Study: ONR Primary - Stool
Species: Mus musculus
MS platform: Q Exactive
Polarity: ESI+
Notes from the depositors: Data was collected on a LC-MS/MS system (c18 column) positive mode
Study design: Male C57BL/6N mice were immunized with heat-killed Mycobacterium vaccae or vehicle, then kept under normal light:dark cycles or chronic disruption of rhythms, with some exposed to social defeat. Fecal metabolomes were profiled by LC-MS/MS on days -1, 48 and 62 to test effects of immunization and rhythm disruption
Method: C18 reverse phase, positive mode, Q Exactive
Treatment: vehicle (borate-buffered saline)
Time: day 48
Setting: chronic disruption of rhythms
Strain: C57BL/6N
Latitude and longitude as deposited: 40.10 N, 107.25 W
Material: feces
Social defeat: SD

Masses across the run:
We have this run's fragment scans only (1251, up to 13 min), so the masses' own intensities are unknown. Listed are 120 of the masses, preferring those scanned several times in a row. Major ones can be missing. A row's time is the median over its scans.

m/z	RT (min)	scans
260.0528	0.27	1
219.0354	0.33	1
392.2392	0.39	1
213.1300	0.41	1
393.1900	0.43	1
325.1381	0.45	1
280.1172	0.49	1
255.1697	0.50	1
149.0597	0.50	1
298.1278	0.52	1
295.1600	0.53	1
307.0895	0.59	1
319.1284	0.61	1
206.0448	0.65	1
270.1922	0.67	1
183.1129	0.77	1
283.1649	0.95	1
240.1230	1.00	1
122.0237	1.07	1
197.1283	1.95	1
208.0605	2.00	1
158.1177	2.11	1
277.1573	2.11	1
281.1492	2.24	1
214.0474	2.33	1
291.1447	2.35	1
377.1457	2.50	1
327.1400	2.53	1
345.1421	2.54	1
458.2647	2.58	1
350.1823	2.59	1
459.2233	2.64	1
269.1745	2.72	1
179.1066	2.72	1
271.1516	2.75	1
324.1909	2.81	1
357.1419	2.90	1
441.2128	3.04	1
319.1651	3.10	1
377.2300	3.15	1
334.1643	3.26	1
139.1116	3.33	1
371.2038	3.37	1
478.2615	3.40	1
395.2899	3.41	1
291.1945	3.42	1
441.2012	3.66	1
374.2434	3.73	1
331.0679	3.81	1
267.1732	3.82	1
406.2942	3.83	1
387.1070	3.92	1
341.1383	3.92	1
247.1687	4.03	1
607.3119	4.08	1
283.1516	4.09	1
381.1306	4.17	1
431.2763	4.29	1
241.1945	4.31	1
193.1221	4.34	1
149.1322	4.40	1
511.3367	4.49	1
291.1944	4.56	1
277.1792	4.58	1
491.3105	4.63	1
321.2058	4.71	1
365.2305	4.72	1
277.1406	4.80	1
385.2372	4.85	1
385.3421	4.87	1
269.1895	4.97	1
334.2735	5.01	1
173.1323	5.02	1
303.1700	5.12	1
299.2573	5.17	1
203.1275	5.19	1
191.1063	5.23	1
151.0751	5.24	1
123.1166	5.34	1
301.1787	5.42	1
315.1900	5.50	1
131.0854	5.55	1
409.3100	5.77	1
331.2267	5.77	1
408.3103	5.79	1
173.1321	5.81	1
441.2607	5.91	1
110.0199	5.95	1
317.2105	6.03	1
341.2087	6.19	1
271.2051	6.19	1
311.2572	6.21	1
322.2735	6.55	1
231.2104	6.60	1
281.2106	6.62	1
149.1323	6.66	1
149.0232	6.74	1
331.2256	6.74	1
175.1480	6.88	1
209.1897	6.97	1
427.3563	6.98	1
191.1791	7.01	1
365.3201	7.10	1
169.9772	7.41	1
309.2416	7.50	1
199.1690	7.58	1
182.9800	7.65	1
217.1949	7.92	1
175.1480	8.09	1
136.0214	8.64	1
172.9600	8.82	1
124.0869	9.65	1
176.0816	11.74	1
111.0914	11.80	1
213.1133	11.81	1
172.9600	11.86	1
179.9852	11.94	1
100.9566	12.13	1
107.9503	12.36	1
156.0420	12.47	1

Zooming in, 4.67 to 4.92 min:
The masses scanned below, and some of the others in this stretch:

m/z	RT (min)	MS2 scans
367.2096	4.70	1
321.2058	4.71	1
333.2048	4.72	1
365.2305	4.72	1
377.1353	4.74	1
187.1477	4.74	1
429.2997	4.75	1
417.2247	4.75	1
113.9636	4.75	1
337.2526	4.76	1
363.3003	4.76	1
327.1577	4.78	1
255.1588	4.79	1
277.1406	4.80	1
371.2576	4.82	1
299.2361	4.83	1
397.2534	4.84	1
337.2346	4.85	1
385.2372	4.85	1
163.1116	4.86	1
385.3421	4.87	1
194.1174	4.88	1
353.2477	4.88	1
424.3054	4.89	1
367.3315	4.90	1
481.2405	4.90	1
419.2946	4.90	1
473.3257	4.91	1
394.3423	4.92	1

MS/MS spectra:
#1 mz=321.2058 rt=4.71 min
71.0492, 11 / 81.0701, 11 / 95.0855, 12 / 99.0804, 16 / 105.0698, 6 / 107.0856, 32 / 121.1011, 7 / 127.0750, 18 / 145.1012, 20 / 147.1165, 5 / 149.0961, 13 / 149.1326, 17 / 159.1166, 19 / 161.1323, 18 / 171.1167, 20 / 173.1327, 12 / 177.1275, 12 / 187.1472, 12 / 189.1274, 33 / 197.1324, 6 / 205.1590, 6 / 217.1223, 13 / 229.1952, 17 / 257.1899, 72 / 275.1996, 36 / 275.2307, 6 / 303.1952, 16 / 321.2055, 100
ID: C19H29O4+; most likely C19H28O4 as [M+H]+. No structure assigned. Estimated probability 0.71.
Peak formulas, by exact mass: 321.2055: precursor | 303.1952: C19H27O3+ (loss of H2O) | 275.1996: C18H27O2+ (loss of CH2O2) | 257.1899: C18H25O+ (loss of CH2O2 + H2O) | 229.1952: C17H25+ (loss of C2H4O4) | 217.1223: C14H17O2+ | 205.1590: C14H21O+ | 189.1274: C13H17O+ | 187.1472: C14H19+ | 177.1275: C12H17O+ | 173.1327: C13H17+ | 171.1167: C13H15+ | 161.1323: C12H17+ | 159.1166: C12H15+ | 149.1326: C11H17+ | 149.0961: C10H13O+ | 147.1165: C11H15+ | 145.1012: C11H13+ | 127.0750: C7H11O2+ | 121.1011: C9H13+ | 107.0856: C8H11+ | 105.0698: C8H9+ | 99.0804: C6H11O+ | 95.0855: C7H11+ | 81.0701: C6H9+ | 71.0492: C4H7O+

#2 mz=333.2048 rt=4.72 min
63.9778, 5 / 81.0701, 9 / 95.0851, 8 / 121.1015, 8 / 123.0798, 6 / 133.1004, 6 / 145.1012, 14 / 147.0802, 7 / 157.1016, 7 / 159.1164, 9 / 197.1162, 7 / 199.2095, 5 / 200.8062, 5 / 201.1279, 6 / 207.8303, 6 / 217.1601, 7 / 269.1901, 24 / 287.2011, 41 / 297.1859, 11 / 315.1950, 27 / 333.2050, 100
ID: Ion formula C20H29O4+; adduct and structure open. Estimated probability 0.99.
Peak formulas, by exact mass: 333.2050: precursor | 315.1950: C20H27O3+ (loss of H2O) | 297.1859: C20H25O2+ (loss of 2 H2O) | 287.2011: C19H27O2+ (loss of CH2O2) | 269.1901: C19H25O+ (loss of CH2O2 + H2O) | 201.1279: C14H17O+ | 159.1164: C12H15+ | 157.1016: C12H13+ | 147.0802: C10H11O+ | 145.1012: C11H13+ | 133.1004: C10H13+ | 123.0798: C8H11O+ | 121.1015: C9H13+ | 95.0851: C7H11+ | 81.0701: C6H9+

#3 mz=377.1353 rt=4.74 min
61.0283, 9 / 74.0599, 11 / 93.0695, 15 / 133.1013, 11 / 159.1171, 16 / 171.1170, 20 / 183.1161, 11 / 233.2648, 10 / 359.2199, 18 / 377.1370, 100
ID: Ion formula C21H22NaO5+; adduct and structure open. This scan alone may not settle the call. Estimated probability 0.94.
Chance of each structure for C21H22O5 [M+Na]+: isoxanthohumol, COc1cc(O)c(CC=C(C)C)c2c1C(=O)CC(c1ccc(O)cc1)O2 (24%) | 6-Methyl-8-prenylnaringenin, CC(C)=CCc1c(O)c(C)c(O)c2c1OC(c1ccc(O)cc1)CC2=O (4%) | something else (72%)
Peak formulas, by exact mass: 377.1370: precursor | 183.1161: C14H15+ | 171.1170: C13H15+ | 159.1171: C12H15+ | 133.1013: C10H13+ | 93.0695: C7H9+ | 61.0283: C2H5O2+

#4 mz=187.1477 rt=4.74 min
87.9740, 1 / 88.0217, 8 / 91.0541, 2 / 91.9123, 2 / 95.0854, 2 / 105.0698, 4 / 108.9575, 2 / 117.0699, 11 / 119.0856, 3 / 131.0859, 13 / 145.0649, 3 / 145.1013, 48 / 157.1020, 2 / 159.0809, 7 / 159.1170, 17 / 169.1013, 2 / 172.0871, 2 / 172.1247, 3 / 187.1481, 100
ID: Ion formula C14H19+; adduct and structure open. Estimated probability 1.00.
Peak formulas, by exact mass: 187.1481: precursor | 159.1170: C12H15+ (loss of C2H4) | 157.1020: C12H13+ (loss of C2H6) | 145.1013: C11H13+ (loss of C3H6) | 131.0859: C10H11+ (loss of C4H8) | 119.0856: C9H11+ (loss of C5H8) | 117.0699: C9H9+ (loss of C5H10) | 105.0698: C8H9+ (loss of C6H10) | 95.0854: C7H11+ (loss of C7H8) | 91.0541: C7H7+ (loss of C7H12)

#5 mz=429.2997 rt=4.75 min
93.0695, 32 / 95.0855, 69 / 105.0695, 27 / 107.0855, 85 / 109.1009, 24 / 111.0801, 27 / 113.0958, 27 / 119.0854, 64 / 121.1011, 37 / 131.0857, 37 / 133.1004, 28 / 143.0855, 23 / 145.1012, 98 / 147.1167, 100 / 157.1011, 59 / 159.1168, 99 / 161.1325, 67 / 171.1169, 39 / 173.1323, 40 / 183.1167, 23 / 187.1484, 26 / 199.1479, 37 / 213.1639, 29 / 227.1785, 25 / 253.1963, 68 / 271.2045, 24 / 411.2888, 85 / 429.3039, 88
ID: Ion formula C27H41O4+; adduct and structure open. Estimated probability 1.00.
Peak formulas, by exact mass: 429.3039: precursor | 411.2888: C27H39O3+ (loss of H2O) | 271.2045: C19H27O+ | 227.1785: C17H23+ | 213.1639: C16H21+ | 199.1479: C15H19+ | 187.1484: C14H19+ | 183.1167: C14H15+ | 173.1323: C13H17+ | 171.1169: C13H15+ | 161.1325: C12H17+ | 159.1168: C12H15+ | 157.1011: C12H13+ | 147.1167: C11H15+ | 145.1012: C11H13+ | 143.0855: C11H11+ | 133.1004: C10H13+ | 131.0857: C10H11+ | 121.1011: C9H13+ | 119.0854: C9H11+ | 113.0958: C7H13O+ | 111.0801: C7H11O+ | 109.1009: C8H13+ | 107.0855: C8H11+ | 105.0695: C8H9+ | 95.0855: C7H11+ | 93.0695: C7H9+

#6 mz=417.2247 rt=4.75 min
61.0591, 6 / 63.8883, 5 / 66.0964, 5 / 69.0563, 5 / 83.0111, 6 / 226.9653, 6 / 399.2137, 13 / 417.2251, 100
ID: Best ion formula, uncertain: C22H34NaO6+.

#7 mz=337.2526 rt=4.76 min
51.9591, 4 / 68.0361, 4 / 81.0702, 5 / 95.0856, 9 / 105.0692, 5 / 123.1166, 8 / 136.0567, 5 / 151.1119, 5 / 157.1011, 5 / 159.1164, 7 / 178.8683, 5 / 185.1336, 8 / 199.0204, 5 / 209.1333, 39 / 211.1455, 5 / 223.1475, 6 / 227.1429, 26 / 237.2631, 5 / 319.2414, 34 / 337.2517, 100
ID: Best ion formula, uncertain: C24H33O+. Estimated probability 0.77.
Peak formulas, by exact mass: 337.2517: precursor | 319.2414: C24H31+ (loss of H2O) | 227.1429: C16H19O+ | 223.1475: C17H19+ | 209.1333: C16H17+ | 159.1164: C12H15+ | 157.1011: C12H13+ | 151.1119: C10H15O+ | 123.1166: C9H15+ | 105.0692: C8H9+ | 95.0856: C7H11+ | 81.0702: C6H9+

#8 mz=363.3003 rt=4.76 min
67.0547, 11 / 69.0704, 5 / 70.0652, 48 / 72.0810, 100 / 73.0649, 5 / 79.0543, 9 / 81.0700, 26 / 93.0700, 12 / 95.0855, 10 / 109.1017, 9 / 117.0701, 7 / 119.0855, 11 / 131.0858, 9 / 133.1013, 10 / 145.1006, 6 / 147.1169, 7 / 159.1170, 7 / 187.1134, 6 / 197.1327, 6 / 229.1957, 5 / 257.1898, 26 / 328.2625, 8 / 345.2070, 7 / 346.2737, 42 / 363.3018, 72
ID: Best ion formula, uncertain: C22H39N2O2+. Estimated probability 0.76.
Peak formulas, by exact mass: 363.3018: precursor | 346.2737: C22H36NO2+ (loss of NH3) | 328.2625: C22H34NO+ (loss of H2O + NH3) | 229.1957: C17H25+ | 197.1327: C15H17+ | 159.1170: C12H15+ | 147.1169: C11H15+ | 145.1006: C11H13+ | 133.1013: C10H13+ | 131.0858: C10H11+ | 119.0855: C9H11+ | 117.0701: C9H9+ | 109.1017: C8H13+ | 95.0855: C7H11+ | 93.0700: C7H9+ | 81.0700: C6H9+ | 79.0543: C6H7+ | 73.0649: C4H9O+ | 72.0810: C4H10N+ | 70.0652: C4H8N+ | 69.0704: C5H9+ | 67.0547: C5H7+

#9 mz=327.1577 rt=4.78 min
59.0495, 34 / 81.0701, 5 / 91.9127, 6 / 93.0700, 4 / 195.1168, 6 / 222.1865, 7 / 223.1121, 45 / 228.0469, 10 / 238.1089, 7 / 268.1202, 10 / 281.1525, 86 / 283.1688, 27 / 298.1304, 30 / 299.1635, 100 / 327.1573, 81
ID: Ion formula C20H23O4+; adduct and structure open. Estimated probability 1.00.
Chance of each structure: CC12CCCC3(C)C1=C(OC2=O)C(=O)c1cc(C(C)(C)O)ccc13 as [M+H]+ (32%) | Cc1c2c3c(cc(=O)c1C)CCC14C(=O)OC(CC1C)C(C2)C34O as [M+H]+ (6%) | CC1(C(=O)O)CCCC2(C)C1=C(O)C(=O)c1cc(C(C)(C)O)ccc12 as [M+H-H2O]+ (5%) | Cc1cc(=O)c(C)c2c3c1CC1C4CC(C)C(CC2)(C(=O)O4)C31O as [M+H]+ (5%) | something else (52%)
Peak formulas, by exact mass: 327.1573: precursor | 299.1635: C19H23O3+ (loss of CO) | 283.1688: C19H23O2+ (loss of CO2) | 281.1525: C19H21O2+ (loss of CH2O2) | 223.1121: C16H15O+ | 195.1168: C15H15+ | 93.0700: C7H9+ | 81.0701: C6H9+ | 59.0495: C3H7O+

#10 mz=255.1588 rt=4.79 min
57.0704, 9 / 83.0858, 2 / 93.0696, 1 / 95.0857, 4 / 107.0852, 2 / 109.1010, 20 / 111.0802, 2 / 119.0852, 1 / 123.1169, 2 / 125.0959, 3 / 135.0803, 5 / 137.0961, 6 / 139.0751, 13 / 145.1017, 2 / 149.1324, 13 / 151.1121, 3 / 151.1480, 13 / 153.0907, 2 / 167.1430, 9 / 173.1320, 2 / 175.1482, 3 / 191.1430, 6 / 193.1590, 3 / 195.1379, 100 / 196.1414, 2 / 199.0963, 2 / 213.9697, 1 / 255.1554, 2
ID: C14H23O4+; most likely C14H22O4 as [M+H]+. No structure assigned. Estimated probability 0.91.
Peak formulas, by exact mass: 195.1379: C12H19O2+ (loss of C2H4O2) | 191.1430: C13H19O+ (loss of CH2O2 + H2O) | 167.1430: C11H19O+ (loss of C3H4O3) | 151.1480: C11H19+ | 149.1324: C11H17+ | 139.0751: C8H11O2+ | 137.0961: C9H13O+ | 135.0803: C9H11O+ | 109.1010: C8H13+ | 95.0857: C7H11+ | 57.0704: C4H9+

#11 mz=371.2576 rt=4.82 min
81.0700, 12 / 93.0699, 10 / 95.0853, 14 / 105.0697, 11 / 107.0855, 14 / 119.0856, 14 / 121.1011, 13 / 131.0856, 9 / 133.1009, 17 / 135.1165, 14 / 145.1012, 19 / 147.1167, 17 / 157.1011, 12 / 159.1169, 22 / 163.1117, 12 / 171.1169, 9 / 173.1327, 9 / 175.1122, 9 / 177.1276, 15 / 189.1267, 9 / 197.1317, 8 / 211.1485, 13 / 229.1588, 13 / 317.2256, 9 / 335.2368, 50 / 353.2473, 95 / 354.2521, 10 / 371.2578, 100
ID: Ion formula C24H35O3+; adduct and structure open. May be an in-source fragment. Estimated probability 1.00.
Peak formulas, by exact mass: 371.2578: precursor | 353.2473: C24H33O2+ (loss of H2O) | 335.2368: C24H31O+ (loss of 2 H2O) | 317.2256: C24H29+ (loss of 3 H2O) | 229.1588: C16H21O+ | 211.1485: C16H19+ | 197.1317: C15H17+ | 189.1267: C13H17O+ | 177.1276: C12H17O+ | 175.1122: C12H15O+ | 173.1327: C13H17+ | 171.1169: C13H15+ | 163.1117: C11H15O+ | 159.1169: C12H15+ | 157.1011: C12H13+ | 147.1167: C11H15+ | 145.1012: C11H13+ | 135.1165: C10H15+ | 133.1009: C10H13+ | 131.0856: C10H11+ | 121.1011: C9H13+ | 119.0856: C9H11+ | 107.0855: C8H11+ | 105.0697: C8H9+ | 95.0853: C7H11+ | 93.0699: C7H9+ | 81.0700: C6H9+

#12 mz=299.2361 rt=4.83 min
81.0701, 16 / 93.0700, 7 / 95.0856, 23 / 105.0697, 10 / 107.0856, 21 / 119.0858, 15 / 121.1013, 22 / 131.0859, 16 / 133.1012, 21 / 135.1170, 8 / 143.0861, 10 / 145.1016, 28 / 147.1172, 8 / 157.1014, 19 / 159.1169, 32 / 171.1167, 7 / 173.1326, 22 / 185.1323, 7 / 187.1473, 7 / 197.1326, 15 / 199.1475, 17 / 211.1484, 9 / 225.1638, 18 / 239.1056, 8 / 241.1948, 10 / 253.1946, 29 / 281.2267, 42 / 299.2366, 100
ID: Ion formula C21H31O+; adduct and structure open. Estimated probability 1.00. Likely class: Steroids and steroid derivatives.
Peak formulas, by exact mass: 299.2366: precursor | 281.2267: C21H29+ (loss of H2O) | 253.1946: C19H25+ (loss of C2H6O) | 241.1948: C18H25+ (loss of C3H6O) | 225.1638: C17H21+ (loss of C4H10O) | 211.1484: C16H19+ (loss of C5H12O) | 199.1475: C15H19+ | 197.1326: C15H17+ | 187.1473: C14H19+ | 185.1323: C14H17+ | 173.1326: C13H17+ | 171.1167: C13H15+ | 159.1169: C12H15+ | 157.1014: C12H13+ | 147.1172: C11H15+ | 145.1016: C11H13+ | 143.0861: C11H11+ | 135.1170: C10H15+ | 133.1012: C10H13+ | 131.0859: C10H11+ | 121.1013: C9H13+ | 119.0858: C9H11+ | 107.0856: C8H11+ | 105.0697: C8H9+ | 95.0856: C7H11+ | 93.0700: C7H9+ | 81.0701: C6H9+

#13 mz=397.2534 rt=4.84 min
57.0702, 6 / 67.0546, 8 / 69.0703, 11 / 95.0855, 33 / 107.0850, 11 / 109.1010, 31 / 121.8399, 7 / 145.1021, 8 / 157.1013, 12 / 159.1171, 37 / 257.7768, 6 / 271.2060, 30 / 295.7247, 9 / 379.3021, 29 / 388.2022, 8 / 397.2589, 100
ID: Small ions: 159.1171 C12H15+, 157.1013 C12H13+, 109.1010 C8H13+, 107.0850 C8H11+, 95.0855 C7H11+, 69.0703 C5H9+, 67.0546 C5H7+, 57.0702 C4H9+.

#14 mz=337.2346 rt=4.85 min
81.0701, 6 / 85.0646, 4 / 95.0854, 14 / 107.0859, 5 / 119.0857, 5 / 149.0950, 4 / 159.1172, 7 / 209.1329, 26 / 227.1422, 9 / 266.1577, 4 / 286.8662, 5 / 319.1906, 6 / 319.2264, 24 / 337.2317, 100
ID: Small ions: 119.0857 C9H11+, 107.0859 C8H11+, 95.0854 C7H11+, 85.0646 C5H9O+, 81.0701 C6H9+.

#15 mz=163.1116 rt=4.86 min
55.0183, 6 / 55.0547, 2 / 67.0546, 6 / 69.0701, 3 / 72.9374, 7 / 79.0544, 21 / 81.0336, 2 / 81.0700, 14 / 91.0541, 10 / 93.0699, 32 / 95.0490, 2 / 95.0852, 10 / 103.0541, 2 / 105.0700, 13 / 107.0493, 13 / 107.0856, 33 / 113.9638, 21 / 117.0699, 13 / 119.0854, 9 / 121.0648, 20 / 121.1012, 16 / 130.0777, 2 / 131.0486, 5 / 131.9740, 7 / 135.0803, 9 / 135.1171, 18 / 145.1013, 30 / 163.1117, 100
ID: Ion formula C11H15O+; adduct and structure open. Estimated probability 1.00.
Peak formulas, by exact mass: 163.1117: precursor | 145.1013: C11H13+ (loss of H2O) | 135.1171: C10H15+ (loss of CO) | 135.0803: C9H11O+ (loss of C2H4) | 121.1012: C9H13+ (loss of C2H2O) | 121.0648: C8H9O+ (loss of C3H6) | 119.0854: C9H11+ (loss of C2H4O) | 117.0699: C9H9+ (loss of C2H6O) | 107.0856: C8H11+ (loss of C3H4O) | 107.0493: C7H7O+ (loss of C4H8) | 105.0700: C8H9+ (loss of C3H6O) | 103.0541: C8H7+ (loss of C3H8O) | 95.0852: C7H11+ (loss of C4H4O) | 95.0490: C6H7O+ (loss of C5H8) | 93.0699: C7H9+ (loss of C4H6O) | 91.0541: C7H7+ (loss of C4H8O) | 81.0700: C6H9+ (loss of C5H6O) | 81.0336: C5H5O+ (loss of C6H10) | 79.0544: C6H7+ (loss of C5H8O) | 69.0701: C5H9+ (loss of C6H6O) | 67.0546: C5H7+ (loss of C6H8O) | 55.0547: C4H7+ | 55.0183: C3H3O+

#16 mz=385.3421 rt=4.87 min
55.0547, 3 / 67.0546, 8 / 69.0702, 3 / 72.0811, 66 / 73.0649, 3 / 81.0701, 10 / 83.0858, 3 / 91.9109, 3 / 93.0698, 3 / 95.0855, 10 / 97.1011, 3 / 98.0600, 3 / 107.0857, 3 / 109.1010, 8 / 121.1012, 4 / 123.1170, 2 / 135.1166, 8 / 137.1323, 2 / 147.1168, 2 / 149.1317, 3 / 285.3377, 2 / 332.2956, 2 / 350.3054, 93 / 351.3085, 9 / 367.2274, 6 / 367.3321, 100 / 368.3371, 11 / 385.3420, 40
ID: C22H45N2O3+; most likely C22H44N2O3 as [M+H]+. No structure assigned. Estimated probability 0.98.
Peak formulas, by exact mass: 385.3420: precursor | 367.3321: C22H43N2O2+ (loss of H2O) | 350.3054: C22H40NO2+ (loss of H2O + NH3) | 135.1166: C10H15+ | 109.1010: C8H13+ | 95.0855: C7H11+ | 81.0701: C6H9+ | 72.0811: C4H10N+ | 67.0546: C5H7+

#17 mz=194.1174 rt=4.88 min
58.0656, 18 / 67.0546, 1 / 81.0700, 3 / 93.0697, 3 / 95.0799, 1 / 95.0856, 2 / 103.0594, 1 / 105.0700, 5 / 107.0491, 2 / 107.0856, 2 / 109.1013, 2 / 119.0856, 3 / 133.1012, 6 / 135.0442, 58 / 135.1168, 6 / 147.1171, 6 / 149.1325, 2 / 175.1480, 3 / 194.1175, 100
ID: Ion formula C11H16NO2+; adduct and structure open. Estimated probability 1.00.
Peak formulas, by exact mass: 194.1175: precursor | 135.1168: C10H15+ (loss of CHNO2) | 135.0442: C8H7O2+ (loss of C3H9N) | 133.1012: C10H13+ (loss of CH3NO2) | 119.0856: C9H11+ (loss of C2H5NO2) | 105.0700: C8H9+ (loss of C3H7NO2) | 93.0697: C7H9+ | 81.0700: C6H9+ | 58.0656: C3H8N+

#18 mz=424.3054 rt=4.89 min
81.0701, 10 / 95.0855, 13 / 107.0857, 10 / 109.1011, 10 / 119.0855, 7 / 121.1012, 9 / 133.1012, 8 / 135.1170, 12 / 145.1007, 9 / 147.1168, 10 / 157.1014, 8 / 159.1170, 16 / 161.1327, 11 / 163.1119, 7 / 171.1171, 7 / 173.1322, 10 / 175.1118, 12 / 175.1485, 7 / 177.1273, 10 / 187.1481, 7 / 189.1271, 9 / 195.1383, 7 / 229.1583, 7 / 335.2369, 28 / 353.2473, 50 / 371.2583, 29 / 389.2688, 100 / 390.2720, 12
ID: [M+NH4]+ of C24H38O5; probably CC(CCC(=O)O)C1CCC2C3C(=O)C(O)C4CC(O)CCC4(C)C3CCC12C or a near isomer. Estimated probability 0.74.
Chance of each structure for C24H38O5 [M+NH4]+: CC(CCC(=O)O)C1CCC2C3C(=O)C(O)C4CC(O)CCC4(C)C3CCC12C (14%) | something else (86%)
Peak formulas, by exact mass: 389.2688: C24H37O4+ (loss of H2O + NH3) | 371.2583: C24H35O3+ (loss of 2 H2O + NH3) | 353.2473: C24H33O2+ | 335.2369: C24H31O+ | 229.1583: C16H21O+ | 195.1383: C12H19O2+ | 189.1271: C13H17O+ | 187.1481: C14H19+ | 177.1273: C12H17O+ | 175.1485: C13H19+ | 175.1118: C12H15O+ | 173.1322: C13H17+ | 171.1171: C13H15+ | 163.1119: C11H15O+ | 161.1327: C12H17+ | 159.1170: C12H15+ | 157.1014: C12H13+ | 147.1168: C11H15+ | 145.1007: C11H13+ | 135.1170: C10H15+ | 133.1012: C10H13+ | 121.1012: C9H13+ | 119.0855: C9H11+ | 109.1011: C8H13+ | 107.0857: C8H11+ | 95.0855: C7H11+ | 81.0701: C6H9+

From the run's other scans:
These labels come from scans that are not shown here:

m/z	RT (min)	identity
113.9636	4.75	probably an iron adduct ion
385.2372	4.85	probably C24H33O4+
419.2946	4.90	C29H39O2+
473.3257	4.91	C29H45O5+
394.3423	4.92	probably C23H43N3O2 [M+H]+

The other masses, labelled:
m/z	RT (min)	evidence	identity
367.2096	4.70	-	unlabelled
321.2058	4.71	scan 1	probably C19H28O4 [M+H]+
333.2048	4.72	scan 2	C20H29O4+
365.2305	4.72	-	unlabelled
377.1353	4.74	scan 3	probably C21H22NaO5+
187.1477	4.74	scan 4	C14H19+
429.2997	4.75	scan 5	C27H41O4+
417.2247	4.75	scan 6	tentatively C22H34NaO6+
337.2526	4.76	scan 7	tentatively C24H33O+
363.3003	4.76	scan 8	tentatively C22H39N2O2+
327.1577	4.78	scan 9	C20H23O4+
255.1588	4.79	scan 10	probably C14H22O4 [M+H]+
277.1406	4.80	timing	probably [M+Na]+ of the molecule that gives 255.1588 (C14H22O4)
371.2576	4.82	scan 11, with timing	probably [M+H-2H2O]+ of the molecule that gives 424.3054 (C24H38O5)
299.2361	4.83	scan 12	C21H31O+
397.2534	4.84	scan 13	unlabelled
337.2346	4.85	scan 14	unlabelled
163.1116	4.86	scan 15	C11H15O+
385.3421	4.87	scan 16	probably C22H44N2O3 [M+H]+
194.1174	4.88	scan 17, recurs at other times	C11H16NO2+ (perhaps background, or a peak's tail)
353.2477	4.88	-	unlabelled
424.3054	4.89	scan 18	likely CC(CCC(=O)O)C1CCC2C3C(=O)C(O)C4CC(O)CCC4(C)C3CCC12C or an isomer, C24H38O5 [M+NH4]+
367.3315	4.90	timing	probably [M+H-H2O]+ of the molecule that gives 385.3421 (C22H44N2O3)
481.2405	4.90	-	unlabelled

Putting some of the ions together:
- At 4.79 min, 2 masses probably come from one molecule, C14H22O4: 255.1588 [M+H]+ and 277.1406 [M+Na]+.
- At 4.87 min, 2 masses probably come from one molecule, C22H44N2O3: 385.3421 [M+H]+ and 367.3315 [M+H-H2O]+.
- At 4.89 min, 2 masses probably come from one molecule, likely CC(CCC(=O)O)C1CCC2C3C(=O)C(O)C4CC(O)CCC4(C)C3CCC12C or an isomer (C24H38O5): 424.3054 [M+NH4]+ and 371.2576 [M+H-2H2O]+.